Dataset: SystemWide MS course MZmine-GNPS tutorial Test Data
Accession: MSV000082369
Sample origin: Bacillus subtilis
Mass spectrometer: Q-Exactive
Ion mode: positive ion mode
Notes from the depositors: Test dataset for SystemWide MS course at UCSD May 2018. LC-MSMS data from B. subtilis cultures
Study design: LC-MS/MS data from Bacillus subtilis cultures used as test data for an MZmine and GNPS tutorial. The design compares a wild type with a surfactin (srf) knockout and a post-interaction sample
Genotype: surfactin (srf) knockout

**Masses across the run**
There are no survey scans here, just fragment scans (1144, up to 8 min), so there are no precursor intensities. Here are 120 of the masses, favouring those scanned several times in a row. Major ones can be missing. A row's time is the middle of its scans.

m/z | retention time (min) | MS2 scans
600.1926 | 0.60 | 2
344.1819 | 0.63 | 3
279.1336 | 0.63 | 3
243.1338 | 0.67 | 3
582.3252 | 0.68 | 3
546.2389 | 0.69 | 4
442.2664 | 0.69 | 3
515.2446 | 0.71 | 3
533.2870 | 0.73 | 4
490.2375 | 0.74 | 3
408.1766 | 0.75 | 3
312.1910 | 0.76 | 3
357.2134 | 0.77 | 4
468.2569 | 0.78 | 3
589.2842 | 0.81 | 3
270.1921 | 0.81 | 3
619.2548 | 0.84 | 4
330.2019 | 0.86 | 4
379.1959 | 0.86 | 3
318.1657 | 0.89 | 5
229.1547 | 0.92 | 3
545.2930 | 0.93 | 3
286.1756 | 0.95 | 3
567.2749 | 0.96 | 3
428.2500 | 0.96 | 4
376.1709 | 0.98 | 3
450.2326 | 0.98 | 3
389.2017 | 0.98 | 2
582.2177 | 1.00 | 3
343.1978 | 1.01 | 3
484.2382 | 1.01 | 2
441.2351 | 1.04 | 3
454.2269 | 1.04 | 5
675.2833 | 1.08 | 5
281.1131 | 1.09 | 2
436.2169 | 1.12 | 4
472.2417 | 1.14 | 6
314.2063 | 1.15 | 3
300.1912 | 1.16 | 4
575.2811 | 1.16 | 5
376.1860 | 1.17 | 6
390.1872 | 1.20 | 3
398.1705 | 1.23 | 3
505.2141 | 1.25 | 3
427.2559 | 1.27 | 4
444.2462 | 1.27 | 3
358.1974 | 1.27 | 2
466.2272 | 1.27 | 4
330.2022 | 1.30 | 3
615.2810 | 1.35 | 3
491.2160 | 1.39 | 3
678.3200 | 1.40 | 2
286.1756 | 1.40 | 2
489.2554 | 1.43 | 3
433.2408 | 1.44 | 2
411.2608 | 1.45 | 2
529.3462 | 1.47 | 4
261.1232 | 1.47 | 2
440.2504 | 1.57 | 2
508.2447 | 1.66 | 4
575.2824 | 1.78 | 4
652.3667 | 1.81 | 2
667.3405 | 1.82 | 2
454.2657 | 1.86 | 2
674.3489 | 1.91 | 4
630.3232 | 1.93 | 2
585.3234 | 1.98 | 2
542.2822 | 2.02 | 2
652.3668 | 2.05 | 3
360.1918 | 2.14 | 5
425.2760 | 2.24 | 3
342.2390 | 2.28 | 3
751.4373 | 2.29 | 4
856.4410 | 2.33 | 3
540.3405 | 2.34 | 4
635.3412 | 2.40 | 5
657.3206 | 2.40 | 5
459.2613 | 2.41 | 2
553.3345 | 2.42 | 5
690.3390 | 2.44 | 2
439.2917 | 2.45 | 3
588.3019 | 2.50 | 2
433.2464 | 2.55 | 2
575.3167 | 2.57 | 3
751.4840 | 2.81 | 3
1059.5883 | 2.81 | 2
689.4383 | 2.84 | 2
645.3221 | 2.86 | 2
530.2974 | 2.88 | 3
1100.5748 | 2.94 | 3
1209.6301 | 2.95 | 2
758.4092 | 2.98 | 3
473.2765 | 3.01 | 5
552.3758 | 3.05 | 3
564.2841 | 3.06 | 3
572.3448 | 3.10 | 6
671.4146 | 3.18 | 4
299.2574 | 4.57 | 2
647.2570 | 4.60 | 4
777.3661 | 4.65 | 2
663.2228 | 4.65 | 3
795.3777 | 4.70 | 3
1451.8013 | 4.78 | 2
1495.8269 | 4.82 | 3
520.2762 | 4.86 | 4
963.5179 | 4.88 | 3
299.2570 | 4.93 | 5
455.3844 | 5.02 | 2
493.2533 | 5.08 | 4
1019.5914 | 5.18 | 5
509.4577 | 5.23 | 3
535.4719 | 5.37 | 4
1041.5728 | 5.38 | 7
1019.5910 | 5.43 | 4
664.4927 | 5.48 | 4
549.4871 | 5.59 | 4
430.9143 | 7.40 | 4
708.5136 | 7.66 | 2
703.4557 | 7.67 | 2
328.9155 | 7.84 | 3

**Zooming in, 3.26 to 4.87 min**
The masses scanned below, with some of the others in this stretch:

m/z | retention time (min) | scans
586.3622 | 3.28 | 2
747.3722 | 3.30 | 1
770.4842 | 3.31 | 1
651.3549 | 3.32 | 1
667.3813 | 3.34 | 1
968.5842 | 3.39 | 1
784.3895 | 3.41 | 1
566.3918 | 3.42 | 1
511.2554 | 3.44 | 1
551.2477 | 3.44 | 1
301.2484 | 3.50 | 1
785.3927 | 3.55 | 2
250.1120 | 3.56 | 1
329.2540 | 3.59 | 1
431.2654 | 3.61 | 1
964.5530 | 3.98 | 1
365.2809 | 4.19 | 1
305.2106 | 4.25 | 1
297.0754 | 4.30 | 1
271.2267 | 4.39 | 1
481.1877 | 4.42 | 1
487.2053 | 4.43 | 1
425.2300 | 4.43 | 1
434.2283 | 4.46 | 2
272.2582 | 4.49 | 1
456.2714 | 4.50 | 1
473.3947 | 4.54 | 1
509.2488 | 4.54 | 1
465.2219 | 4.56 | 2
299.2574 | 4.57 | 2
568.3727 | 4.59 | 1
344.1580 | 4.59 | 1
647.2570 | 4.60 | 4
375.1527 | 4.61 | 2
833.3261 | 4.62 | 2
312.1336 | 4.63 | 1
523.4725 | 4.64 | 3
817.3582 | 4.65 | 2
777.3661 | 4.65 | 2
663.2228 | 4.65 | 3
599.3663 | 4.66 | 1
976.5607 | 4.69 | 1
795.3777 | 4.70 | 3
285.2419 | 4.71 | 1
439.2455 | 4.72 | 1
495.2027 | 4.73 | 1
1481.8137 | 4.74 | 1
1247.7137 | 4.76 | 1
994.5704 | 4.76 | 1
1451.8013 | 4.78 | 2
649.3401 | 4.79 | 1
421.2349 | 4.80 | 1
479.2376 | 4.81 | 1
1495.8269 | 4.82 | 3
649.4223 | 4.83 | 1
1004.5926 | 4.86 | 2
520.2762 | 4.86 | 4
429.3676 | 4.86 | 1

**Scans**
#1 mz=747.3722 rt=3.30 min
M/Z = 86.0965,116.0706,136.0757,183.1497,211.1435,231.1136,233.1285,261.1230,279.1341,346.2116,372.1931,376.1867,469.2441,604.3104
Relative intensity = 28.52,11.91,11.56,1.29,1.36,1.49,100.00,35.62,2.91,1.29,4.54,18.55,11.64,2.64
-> Likely formula C39H50N6O9 ([M+H]+, ion C39H51N6O9+). Class: Polypeptides.
Annotated peaks: 376.1867: C19H26N3O5+; 261.1230: C14H17N2O3+; 233.1285: C13H17N2O2+; 136.0757: C8H10NO+; 116.0706: C5H10NO2+; 86.0965: C5H12N+
Chance of each structure for C39H50N6O9 [M+H]+: CC(C)CC(NC(=O)C(Cc1ccccc1)NC(=O)C1CCC(=O)N1)C(=O)N1CCCC1C(=O)NC(Cc1ccc(O)cc1)C(=O)N1CCCC1C(=O)O (in silico) 18%; other 82%

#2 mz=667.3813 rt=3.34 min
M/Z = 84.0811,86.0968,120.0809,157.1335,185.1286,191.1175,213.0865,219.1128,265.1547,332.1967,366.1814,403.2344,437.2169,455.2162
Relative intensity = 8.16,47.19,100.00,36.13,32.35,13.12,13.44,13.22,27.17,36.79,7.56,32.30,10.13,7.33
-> Likely formula C35H50N6O7 ([M+H]+, ion C35H51N6O7+).
Annotated peaks: 437.2169: C24H29N4O4+; 403.2344: C21H31N4O4+; 366.1814: C21H24N3O3+; 332.1967: C18H26N3O3+; 265.1547: C14H21N2O3+; 219.1128: C12H15N2O2+; 213.0865: C9H13N2O4+; 191.1175: C11H15N2O+; 185.1286: C9H17N2O2+; 157.1335: C8H17N2O+; 120.0809: C8H10N+; 86.0968: C5H12N+; 84.0811: C5H10N+
Chance of each structure for C35H50N6O7 [M+H]+: CCC(C)C(NC(=O)C(C)NC(=O)C(C)NC(=O)C(N)Cc1ccccc1)C(=O)NC(Cc1ccccc1)C(=O)NC(C(=O)O)C(C)C (in silico) 13%; other 87%

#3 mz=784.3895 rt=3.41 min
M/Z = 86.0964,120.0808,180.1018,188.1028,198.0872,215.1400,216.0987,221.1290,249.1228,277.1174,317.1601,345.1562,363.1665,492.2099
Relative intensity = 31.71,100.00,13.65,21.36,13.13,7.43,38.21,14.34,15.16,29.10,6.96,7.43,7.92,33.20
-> Small ions: 120.0808 C8H10N+, 86.0964 C5H12N+. Possible markers: 120.0808 (phenylalanine immonium), 86.0964 (leucine or isoleucine immonium). No formula scored well. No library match.

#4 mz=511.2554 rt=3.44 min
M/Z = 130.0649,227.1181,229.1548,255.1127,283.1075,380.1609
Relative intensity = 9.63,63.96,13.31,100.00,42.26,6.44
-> Likely formula C27H34N4O6 ([M+H]+, ion C27H35N4O6+).
Annotated peaks: 380.1609: C21H22N3O4+; 283.1075: C16H15N2O3+; 255.1127: C15H15N2O2+; 229.1548: C11H21N2O3+; 227.1181: C14H15N2O+; 130.0649: C9H8N+

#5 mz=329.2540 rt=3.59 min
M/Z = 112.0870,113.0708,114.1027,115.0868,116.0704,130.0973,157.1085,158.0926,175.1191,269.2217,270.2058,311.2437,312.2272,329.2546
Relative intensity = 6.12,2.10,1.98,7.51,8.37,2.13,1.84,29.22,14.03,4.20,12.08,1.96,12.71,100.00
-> [M+H]+, C16H32N4O3, CCCCCCCCCC(=O)NC(CCCN=C(N)N)C(=O)O, C10:0 N-Acyl Arginine [level 2].
Annotated peaks: 329.2546: C16H33N4O3+ (precursor); 312.2272: C16H30N3O3+ (NH3 lost); 311.2437: C16H31N4O2+ (H2O lost); 270.2058: C15H28NO3+ (CH5N3 lost); 269.2217: C15H29N2O2+ (CH4N2O lost); 175.1191: C6H15N4O2+; 158.0926: C6H12N3O2+; 157.1085: C6H13N4O+; 130.0973: C5H12N3O+; 116.0704: C5H10NO2+; 115.0868: C5H11N2O+; 114.1027: C5H12N3+; 113.0708: C5H9N2O+; 112.0870: C5H10N3+

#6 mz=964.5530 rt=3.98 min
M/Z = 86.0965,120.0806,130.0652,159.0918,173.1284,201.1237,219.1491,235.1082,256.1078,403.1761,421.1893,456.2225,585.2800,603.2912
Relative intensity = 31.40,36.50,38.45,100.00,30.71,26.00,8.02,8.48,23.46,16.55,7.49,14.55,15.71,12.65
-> Small ions: 173.1284 C8H17N2O2+, 159.0918 C10H11N2+, 130.0652 C9H8N+, 120.0806 C8H10N+, 86.0965 C5H12N+. Possible markers: 159.0918 (tryptophan immonium), 130.0652 (indole methylene), 120.0806 (phenylalanine immonium). No formula scored well. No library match.

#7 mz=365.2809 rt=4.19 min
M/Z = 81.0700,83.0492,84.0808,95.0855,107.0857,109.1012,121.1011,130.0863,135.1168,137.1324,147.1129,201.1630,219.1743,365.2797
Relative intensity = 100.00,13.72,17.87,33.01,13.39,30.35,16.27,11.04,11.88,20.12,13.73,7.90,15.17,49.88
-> Likely formula C21H36N2O3 ([M+H]+, ion C21H37N2O3+).
Annotated peaks: 365.2797: C21H37N2O3+ (precursor); 219.1743: C15H23O+; 201.1630: C15H21+; 147.1129: C6H15N2O2+; 137.1324: C10H17+; 135.1168: C10H15+; 130.0863: C6H12NO2+; 121.1011: C9H13+; 109.1012: C8H13+; 107.0857: C8H11+; 95.0855: C7H11+; 84.0808: C5H10N+; 83.0492: C5H7O+; 81.0700: C6H9+
Chance of each structure for C21H36N2O3 [M+H]+: CC(C)=CCCC(C)=CCCC(C)=CC(=O)NC(CCCCN)C(=O)O (in silico) 11%; other 89%

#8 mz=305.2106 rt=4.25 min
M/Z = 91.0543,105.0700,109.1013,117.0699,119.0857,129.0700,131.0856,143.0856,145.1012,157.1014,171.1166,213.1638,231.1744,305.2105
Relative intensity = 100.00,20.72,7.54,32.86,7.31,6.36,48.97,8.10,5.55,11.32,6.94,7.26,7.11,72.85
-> Ion formula C19H29O3+; adduct and structure open.
Annotated peaks: 305.2105: C19H29O3+ (precursor); 231.1744: C16H23O+ (C3H6O2 lost); 213.1638: C16H21+ (C3H8O3 lost); 171.1166: C13H15+; 157.1014: C12H13+; 145.1012: C11H13+; 143.0856: C11H11+; 131.0856: C10H11+; 129.0700: C10H9+; 119.0857: C9H11+; 117.0699: C9H9+; 109.1013: C8H13+; 105.0700: C8H9+; 91.0543: C7H7+

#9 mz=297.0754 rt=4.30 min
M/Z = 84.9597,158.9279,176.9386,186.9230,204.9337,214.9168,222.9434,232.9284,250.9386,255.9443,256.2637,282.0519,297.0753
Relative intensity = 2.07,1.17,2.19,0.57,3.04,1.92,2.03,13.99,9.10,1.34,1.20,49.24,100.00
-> Ion formula probably C17H13O5+.
Annotated peaks: 297.0753: C17H13O5+ (precursor); 282.0519: C16H10O5+•

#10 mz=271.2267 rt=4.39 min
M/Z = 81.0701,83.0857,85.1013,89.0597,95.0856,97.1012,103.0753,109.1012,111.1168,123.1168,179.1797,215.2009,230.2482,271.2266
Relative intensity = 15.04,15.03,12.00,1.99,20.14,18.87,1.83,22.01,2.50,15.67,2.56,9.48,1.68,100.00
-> Ion formula C16H31O3+; adduct and structure open.
Annotated peaks: 271.2266: C16H31O3+ (precursor); 215.2009: C13H27O2+ (C3H4O lost); 179.1797: C13H23+ (C3H8O3 lost); 123.1168: C9H15+; 111.1168: C8H15+; 109.1012: C8H13+; 103.0753: C5H11O2+; 97.1012: C7H13+; 95.0856: C7H11+; 85.1013: C6H13+; 83.0857: C6H11+; 81.0701: C6H9+

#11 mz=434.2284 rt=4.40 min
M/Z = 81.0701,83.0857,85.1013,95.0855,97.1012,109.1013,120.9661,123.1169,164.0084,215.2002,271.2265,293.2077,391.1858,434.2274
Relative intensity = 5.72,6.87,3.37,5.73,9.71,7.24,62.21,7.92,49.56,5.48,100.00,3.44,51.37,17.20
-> [M+Na]+ of LPE 13:0, C18H38NO7P.
Annotated peaks: 434.2274: C18H38NNaO7P+ (precursor); 391.1858: C16H33NaO7P+ (C2H5N lost); 271.2265: C16H31O3+; 215.2002: C13H27O2+; 164.0084: C2H8NNaO4P+; 123.1169: C9H15+; 109.1013: C8H13+; 97.1012: C7H13+; 95.0855: C7H11+; 83.0857: C6H11+; 81.0701: C6H9+

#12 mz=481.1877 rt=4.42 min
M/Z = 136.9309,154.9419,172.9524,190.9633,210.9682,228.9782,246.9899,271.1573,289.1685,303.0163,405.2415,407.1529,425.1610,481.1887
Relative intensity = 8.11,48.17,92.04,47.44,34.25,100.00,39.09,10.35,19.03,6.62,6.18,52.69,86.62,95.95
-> Ranked ion formulas (unconfirmed): C22H36NaO6P2+ 0.10. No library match.

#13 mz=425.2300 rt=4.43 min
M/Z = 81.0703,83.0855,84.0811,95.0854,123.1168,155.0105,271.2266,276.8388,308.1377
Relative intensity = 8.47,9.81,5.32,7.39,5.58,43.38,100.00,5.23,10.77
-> Ion formula probably C19H38O8P+.
Annotated peaks: 271.2266: C16H31O3+; 155.0105: C3H8O5P+; 123.1168: C9H15+; 95.0854: C7H11+; 83.0855: C6H11+; 81.0703: C6H9+

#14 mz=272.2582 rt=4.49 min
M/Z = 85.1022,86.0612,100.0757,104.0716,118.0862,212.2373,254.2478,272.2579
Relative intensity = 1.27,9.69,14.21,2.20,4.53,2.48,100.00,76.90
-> Likely formula C16H33NO2 ([M+H]+, ion C16H34NO2+).
Annotated peaks: 272.2579: C16H34NO2+ (precursor); 254.2478: C16H32NO+ (H2O lost); 118.0862: C5H12NO2+; 100.0757: C5H10NO+
Chance of each structure for C16H33NO2 [M+H]+: CCCCCCCCCCCCN1CCOC(O)C1 (in silico) 11%; other 89%

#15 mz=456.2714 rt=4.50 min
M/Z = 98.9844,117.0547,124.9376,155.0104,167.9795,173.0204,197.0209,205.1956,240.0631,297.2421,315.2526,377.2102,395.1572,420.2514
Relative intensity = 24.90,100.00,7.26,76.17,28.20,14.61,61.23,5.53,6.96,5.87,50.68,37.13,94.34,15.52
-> Neutral losses: 2 H2O to 420.2514, C2H8NO4P to 315.2526. Small ions: 117.0547 C5H9O3+. No formula scored well. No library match.

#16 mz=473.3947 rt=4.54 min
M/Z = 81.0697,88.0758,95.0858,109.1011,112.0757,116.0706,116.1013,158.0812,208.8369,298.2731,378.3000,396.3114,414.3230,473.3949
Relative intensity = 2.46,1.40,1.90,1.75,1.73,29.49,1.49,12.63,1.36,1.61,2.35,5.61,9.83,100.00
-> Ion formula probably C26H53N2O5+.
Annotated peaks: 473.3949: C26H53N2O5+ (precursor); 414.3230: C23H44NO5+ (C3H9N lost); 396.3114: C23H42NO4+; 378.3000: C23H40NO3+; 298.2731: C18H36NO2+; 158.0812: C7H12NO3+; 116.0706: C5H10NO2+; 112.0757: C6H10NO+; 109.1011: C8H13+; 95.0858: C7H11+; 88.0758: C4H10NO+; 81.0697: C6H9+

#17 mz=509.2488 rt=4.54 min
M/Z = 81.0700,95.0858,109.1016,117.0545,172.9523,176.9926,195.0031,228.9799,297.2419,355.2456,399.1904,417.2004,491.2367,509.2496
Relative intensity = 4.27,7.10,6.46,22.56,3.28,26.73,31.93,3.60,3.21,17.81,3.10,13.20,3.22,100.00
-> Small ions: 117.0545 C5H9O3+, 109.1016 C8H13+, 95.0858 C7H11+, 81.0700 C6H9+. No formula scored well. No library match.

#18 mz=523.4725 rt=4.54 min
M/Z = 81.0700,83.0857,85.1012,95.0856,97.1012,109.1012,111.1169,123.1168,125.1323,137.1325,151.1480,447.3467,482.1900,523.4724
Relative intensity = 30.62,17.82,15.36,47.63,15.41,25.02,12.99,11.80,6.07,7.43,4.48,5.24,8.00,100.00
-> Ion formula probably C33H63O4+.
Annotated peaks: 523.4724: C33H63O4+ (precursor); 151.1480: C11H19+; 137.1325: C10H17+; 125.1323: C9H17+; 123.1168: C9H15+; 111.1169: C8H15+; 109.1012: C8H13+; 97.1012: C7H13+; 95.0856: C7H11+; 85.1012: C6H13+; 83.0857: C6H11+; 81.0700: C6H9+

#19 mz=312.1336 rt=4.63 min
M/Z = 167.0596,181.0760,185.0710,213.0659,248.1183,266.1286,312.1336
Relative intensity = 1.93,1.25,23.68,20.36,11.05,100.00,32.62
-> Likely formula C17H17N3O3 ([M+H]+, ion C17H18N3O3+).
Annotated peaks: 312.1336: C17H18N3O3+ (precursor); 266.1286: C16H16N3O+ (CH2O2 lost); 248.1183: C16H14N3+ (CH2O2 + H2O lost); 213.0659: C12H9N2O2+ (C5H9NO lost); 185.0710: C11H9N2O+
Chance of each structure for C17H17N3O3 [M+H]+: CC(C)C(NC(=O)c1cc2c(cn1)[nH]c1ccccc12)C(=O)O 31%; CC(C)C(NC(=O)c1nccc2c1[nH]c1ccccc12)C(=O)O (in silico) 9%; other 60%

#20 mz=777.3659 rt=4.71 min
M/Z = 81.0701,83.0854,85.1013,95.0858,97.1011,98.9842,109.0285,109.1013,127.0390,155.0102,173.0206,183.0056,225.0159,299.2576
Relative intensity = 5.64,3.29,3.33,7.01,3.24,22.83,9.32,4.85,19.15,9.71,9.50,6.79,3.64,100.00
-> Small ions: 127.0390 C6H7O3+, 109.0285 C6H5O2+, 95.0858 C7H11+, 81.0701 C6H9+. No formula scored well. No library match.

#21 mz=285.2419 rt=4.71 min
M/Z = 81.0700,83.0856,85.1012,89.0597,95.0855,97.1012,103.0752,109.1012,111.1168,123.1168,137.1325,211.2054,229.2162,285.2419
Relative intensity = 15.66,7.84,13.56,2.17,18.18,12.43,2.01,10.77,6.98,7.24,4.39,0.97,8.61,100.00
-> Ion formula C17H33O3+; adduct and structure open.
Annotated peaks: 285.2419: C17H33O3+ (precursor); 229.2162: C14H29O2+ (C3H4O lost); 211.2054: C14H27O+ (C3H6O2 lost); 137.1325: C10H17+; 123.1168: C9H15+; 111.1168: C8H15+; 109.1012: C8H13+; 103.0752: C5H11O2+; 97.1012: C7H13+; 95.0855: C7H11+; 85.1012: C6H13+; 83.0856: C6H11+; 81.0700: C6H9+

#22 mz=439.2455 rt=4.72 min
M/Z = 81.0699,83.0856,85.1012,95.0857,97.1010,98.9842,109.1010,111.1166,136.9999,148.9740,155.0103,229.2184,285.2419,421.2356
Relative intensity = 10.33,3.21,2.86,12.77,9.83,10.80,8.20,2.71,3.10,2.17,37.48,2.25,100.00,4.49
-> Ion formula C20H40O8P+; adduct and structure open. Class: Glycerophospholipids.
Annotated peaks: 421.2356: C20H38O7P+ (H2O lost); 285.2419: C17H33O3+; 155.0103: C3H8O5P+; 109.1010: C8H13+; 98.9842: H4O4P+; 97.1010: C7H13+; 95.0857: C7H11+; 81.0699: C6H9+

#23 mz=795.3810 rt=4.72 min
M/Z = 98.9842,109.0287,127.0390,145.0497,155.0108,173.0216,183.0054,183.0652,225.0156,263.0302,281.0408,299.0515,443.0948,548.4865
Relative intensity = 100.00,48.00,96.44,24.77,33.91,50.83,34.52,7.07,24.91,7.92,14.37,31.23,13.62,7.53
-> Ion formula probably C33H64O19P+.
Annotated peaks: 299.0515: C9H16O9P+; 225.0156: C6H10O7P+; 183.0652: C9H11O4+; 183.0054: C4H8O6P+; 173.0216: C3H10O6P+; 155.0108: C3H8O5P+; 145.0497: C6H9O4+; 127.0390: C6H7O3+; 109.0287: C6H5O2+; 98.9842: H4O4P+

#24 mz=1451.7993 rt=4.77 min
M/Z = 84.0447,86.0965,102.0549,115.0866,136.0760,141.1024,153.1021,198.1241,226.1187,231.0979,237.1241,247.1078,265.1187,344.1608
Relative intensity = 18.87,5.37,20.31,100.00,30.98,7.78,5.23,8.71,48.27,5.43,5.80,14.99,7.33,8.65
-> Small ions: 153.1021 C8H13N2O+, 141.1024 C7H13N2O+, 136.0760 C8H10NO+, 115.0866 C5H11N2O+, 102.0549 C4H8NO2+, 86.0965 C5H12N+, 84.0447 C4H6NO+. Possible markers: 136.0760 (tyrosine immonium), 84.0447 (glutamate or glutamine fragment). No formula scored well. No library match.

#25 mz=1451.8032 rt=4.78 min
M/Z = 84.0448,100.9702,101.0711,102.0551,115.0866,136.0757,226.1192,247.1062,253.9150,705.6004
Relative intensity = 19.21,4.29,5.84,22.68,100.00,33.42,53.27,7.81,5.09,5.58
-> Small ions: 136.0757 C8H10NO+, 115.0866 C5H11N2O+, 102.0551 C4H8NO2+, 101.0711 C4H9N2O+, 84.0448 C4H6NO+. Possible markers: 136.0757 (tyrosine immonium), 84.0448 (glutamate or glutamine fragment). No formula scored well. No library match.

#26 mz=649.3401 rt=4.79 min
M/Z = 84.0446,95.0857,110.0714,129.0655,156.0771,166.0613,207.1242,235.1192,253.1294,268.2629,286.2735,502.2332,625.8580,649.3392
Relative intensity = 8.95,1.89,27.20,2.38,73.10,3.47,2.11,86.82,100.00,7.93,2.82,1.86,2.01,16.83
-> Small ions: 156.0771 C6H10N3O2+, 110.0714 C5H8N3+, 84.0446 C4H6NO+. Possible markers: 110.0714 (histidine immonium). Ranked ion formulas (unconfirmed): C27H49N6O12+ 0.19. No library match.

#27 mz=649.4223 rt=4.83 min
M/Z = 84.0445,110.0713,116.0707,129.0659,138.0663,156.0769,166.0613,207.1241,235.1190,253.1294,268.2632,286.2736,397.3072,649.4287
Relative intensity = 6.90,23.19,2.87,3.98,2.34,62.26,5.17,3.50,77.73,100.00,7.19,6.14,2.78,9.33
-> Small ions: 156.0769 C6H10N3O2+, 110.0713 C5H8N3+, 84.0445 C4H6NO+. Possible markers: 110.0713 (histidine immonium). No formula scored well. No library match.

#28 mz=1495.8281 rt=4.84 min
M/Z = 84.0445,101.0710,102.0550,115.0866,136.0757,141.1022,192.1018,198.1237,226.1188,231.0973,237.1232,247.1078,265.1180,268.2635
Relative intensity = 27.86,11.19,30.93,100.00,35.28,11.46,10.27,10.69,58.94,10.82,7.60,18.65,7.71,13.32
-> Ion formula probably C73H115N12O21+. Another ion of the same compound would help confirm this.
Annotated peaks: 268.2635: C17H34NO+; 265.1180: C13H17N2O4+; 247.1078: C13H15N2O3+; 237.1232: C12H17N2O3+; 231.0973: C9H15N2O5+; 226.1188: C10H16N3O3+; 198.1237: C9H16N3O2+; 192.1018: C11H14NO2+; 141.1022: C7H13N2O+; 136.0757: C8H10NO+; 115.0866: C5H11N2O+; 102.0550: C4H8NO2+; 101.0710: C4H9N2O+; 84.0445: C4H6NO+

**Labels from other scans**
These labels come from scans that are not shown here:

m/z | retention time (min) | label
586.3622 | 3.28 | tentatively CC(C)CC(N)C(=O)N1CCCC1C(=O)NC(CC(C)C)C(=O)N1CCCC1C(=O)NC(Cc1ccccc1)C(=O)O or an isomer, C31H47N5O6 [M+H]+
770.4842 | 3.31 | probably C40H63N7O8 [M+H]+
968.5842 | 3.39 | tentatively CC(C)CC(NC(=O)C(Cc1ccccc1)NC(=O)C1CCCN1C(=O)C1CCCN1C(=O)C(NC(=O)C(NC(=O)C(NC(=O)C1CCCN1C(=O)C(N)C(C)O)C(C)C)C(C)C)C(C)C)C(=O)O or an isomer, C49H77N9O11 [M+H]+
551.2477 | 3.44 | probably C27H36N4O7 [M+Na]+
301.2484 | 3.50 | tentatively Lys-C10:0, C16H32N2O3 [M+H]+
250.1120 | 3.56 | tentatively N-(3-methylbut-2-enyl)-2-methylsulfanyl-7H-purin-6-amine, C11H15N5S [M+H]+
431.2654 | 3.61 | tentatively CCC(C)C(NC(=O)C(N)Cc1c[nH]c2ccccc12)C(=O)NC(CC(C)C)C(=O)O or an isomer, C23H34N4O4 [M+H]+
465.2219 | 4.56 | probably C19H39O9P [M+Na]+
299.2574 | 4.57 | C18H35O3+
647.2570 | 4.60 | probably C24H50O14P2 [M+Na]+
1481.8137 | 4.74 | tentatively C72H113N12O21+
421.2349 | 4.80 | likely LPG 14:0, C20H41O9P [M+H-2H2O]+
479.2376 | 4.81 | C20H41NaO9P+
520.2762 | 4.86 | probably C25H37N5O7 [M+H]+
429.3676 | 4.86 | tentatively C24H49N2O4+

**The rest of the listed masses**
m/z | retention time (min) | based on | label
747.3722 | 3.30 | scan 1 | probably C39H50N6O9 [M+H]+
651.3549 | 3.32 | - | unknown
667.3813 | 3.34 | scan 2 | probably C35H50N6O7 [M+H]+
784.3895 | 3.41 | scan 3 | unknown
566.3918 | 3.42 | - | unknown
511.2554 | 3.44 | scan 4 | probably C27H34N4O6 [M+H]+
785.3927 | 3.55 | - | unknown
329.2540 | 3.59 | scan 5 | putatively C10:0 N-Acyl Arginine, C16H32N4O3 [M+H]+
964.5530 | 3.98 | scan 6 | unknown
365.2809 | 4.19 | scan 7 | probably C21H36N2O3 [M+H]+
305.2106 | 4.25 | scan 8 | C19H29O3+
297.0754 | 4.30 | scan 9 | tentatively C17H13O5+
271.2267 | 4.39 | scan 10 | C16H31O3+
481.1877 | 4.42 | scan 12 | unknown
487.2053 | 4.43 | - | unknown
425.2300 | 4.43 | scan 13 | tentatively C19H38O8P+
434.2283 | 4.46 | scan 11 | LPE 13:0, C18H38NO7P [M+Na]+
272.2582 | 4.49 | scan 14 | probably C16H33NO2 [M+H]+
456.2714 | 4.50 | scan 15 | unknown
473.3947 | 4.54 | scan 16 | tentatively C26H53N2O5+
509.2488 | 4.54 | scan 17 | unknown
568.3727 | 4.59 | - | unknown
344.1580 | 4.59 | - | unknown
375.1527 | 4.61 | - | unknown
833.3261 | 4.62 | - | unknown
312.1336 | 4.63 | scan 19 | probably C17H17N3O3 [M+H]+
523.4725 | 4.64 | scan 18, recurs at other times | tentatively C33H63O4+ (perhaps background, or a peak's tail)
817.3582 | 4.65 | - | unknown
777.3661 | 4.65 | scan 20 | unknown
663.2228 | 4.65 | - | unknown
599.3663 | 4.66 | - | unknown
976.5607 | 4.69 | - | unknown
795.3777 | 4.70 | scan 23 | tentatively C33H64O19P+
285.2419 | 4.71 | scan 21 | C17H33O3+
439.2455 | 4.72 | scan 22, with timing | probably [M+H-H2O]+ of the molecule that gives 421.2349 (likely LPG 14:0)
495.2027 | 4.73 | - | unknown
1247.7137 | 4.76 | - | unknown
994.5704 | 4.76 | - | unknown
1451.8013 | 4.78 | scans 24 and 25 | unknown
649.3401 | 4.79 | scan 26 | unknown
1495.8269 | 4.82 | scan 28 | tentatively C73H115N12O21+
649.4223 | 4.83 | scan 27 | unknown
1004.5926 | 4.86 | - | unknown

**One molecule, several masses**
- At 4.80 min, 2 masses probably come from one molecule, likely LPG 14:0 (C20H41O9P): 421.2349 [M+H-2H2O]+ and 439.2455 [M+H-H2O]+.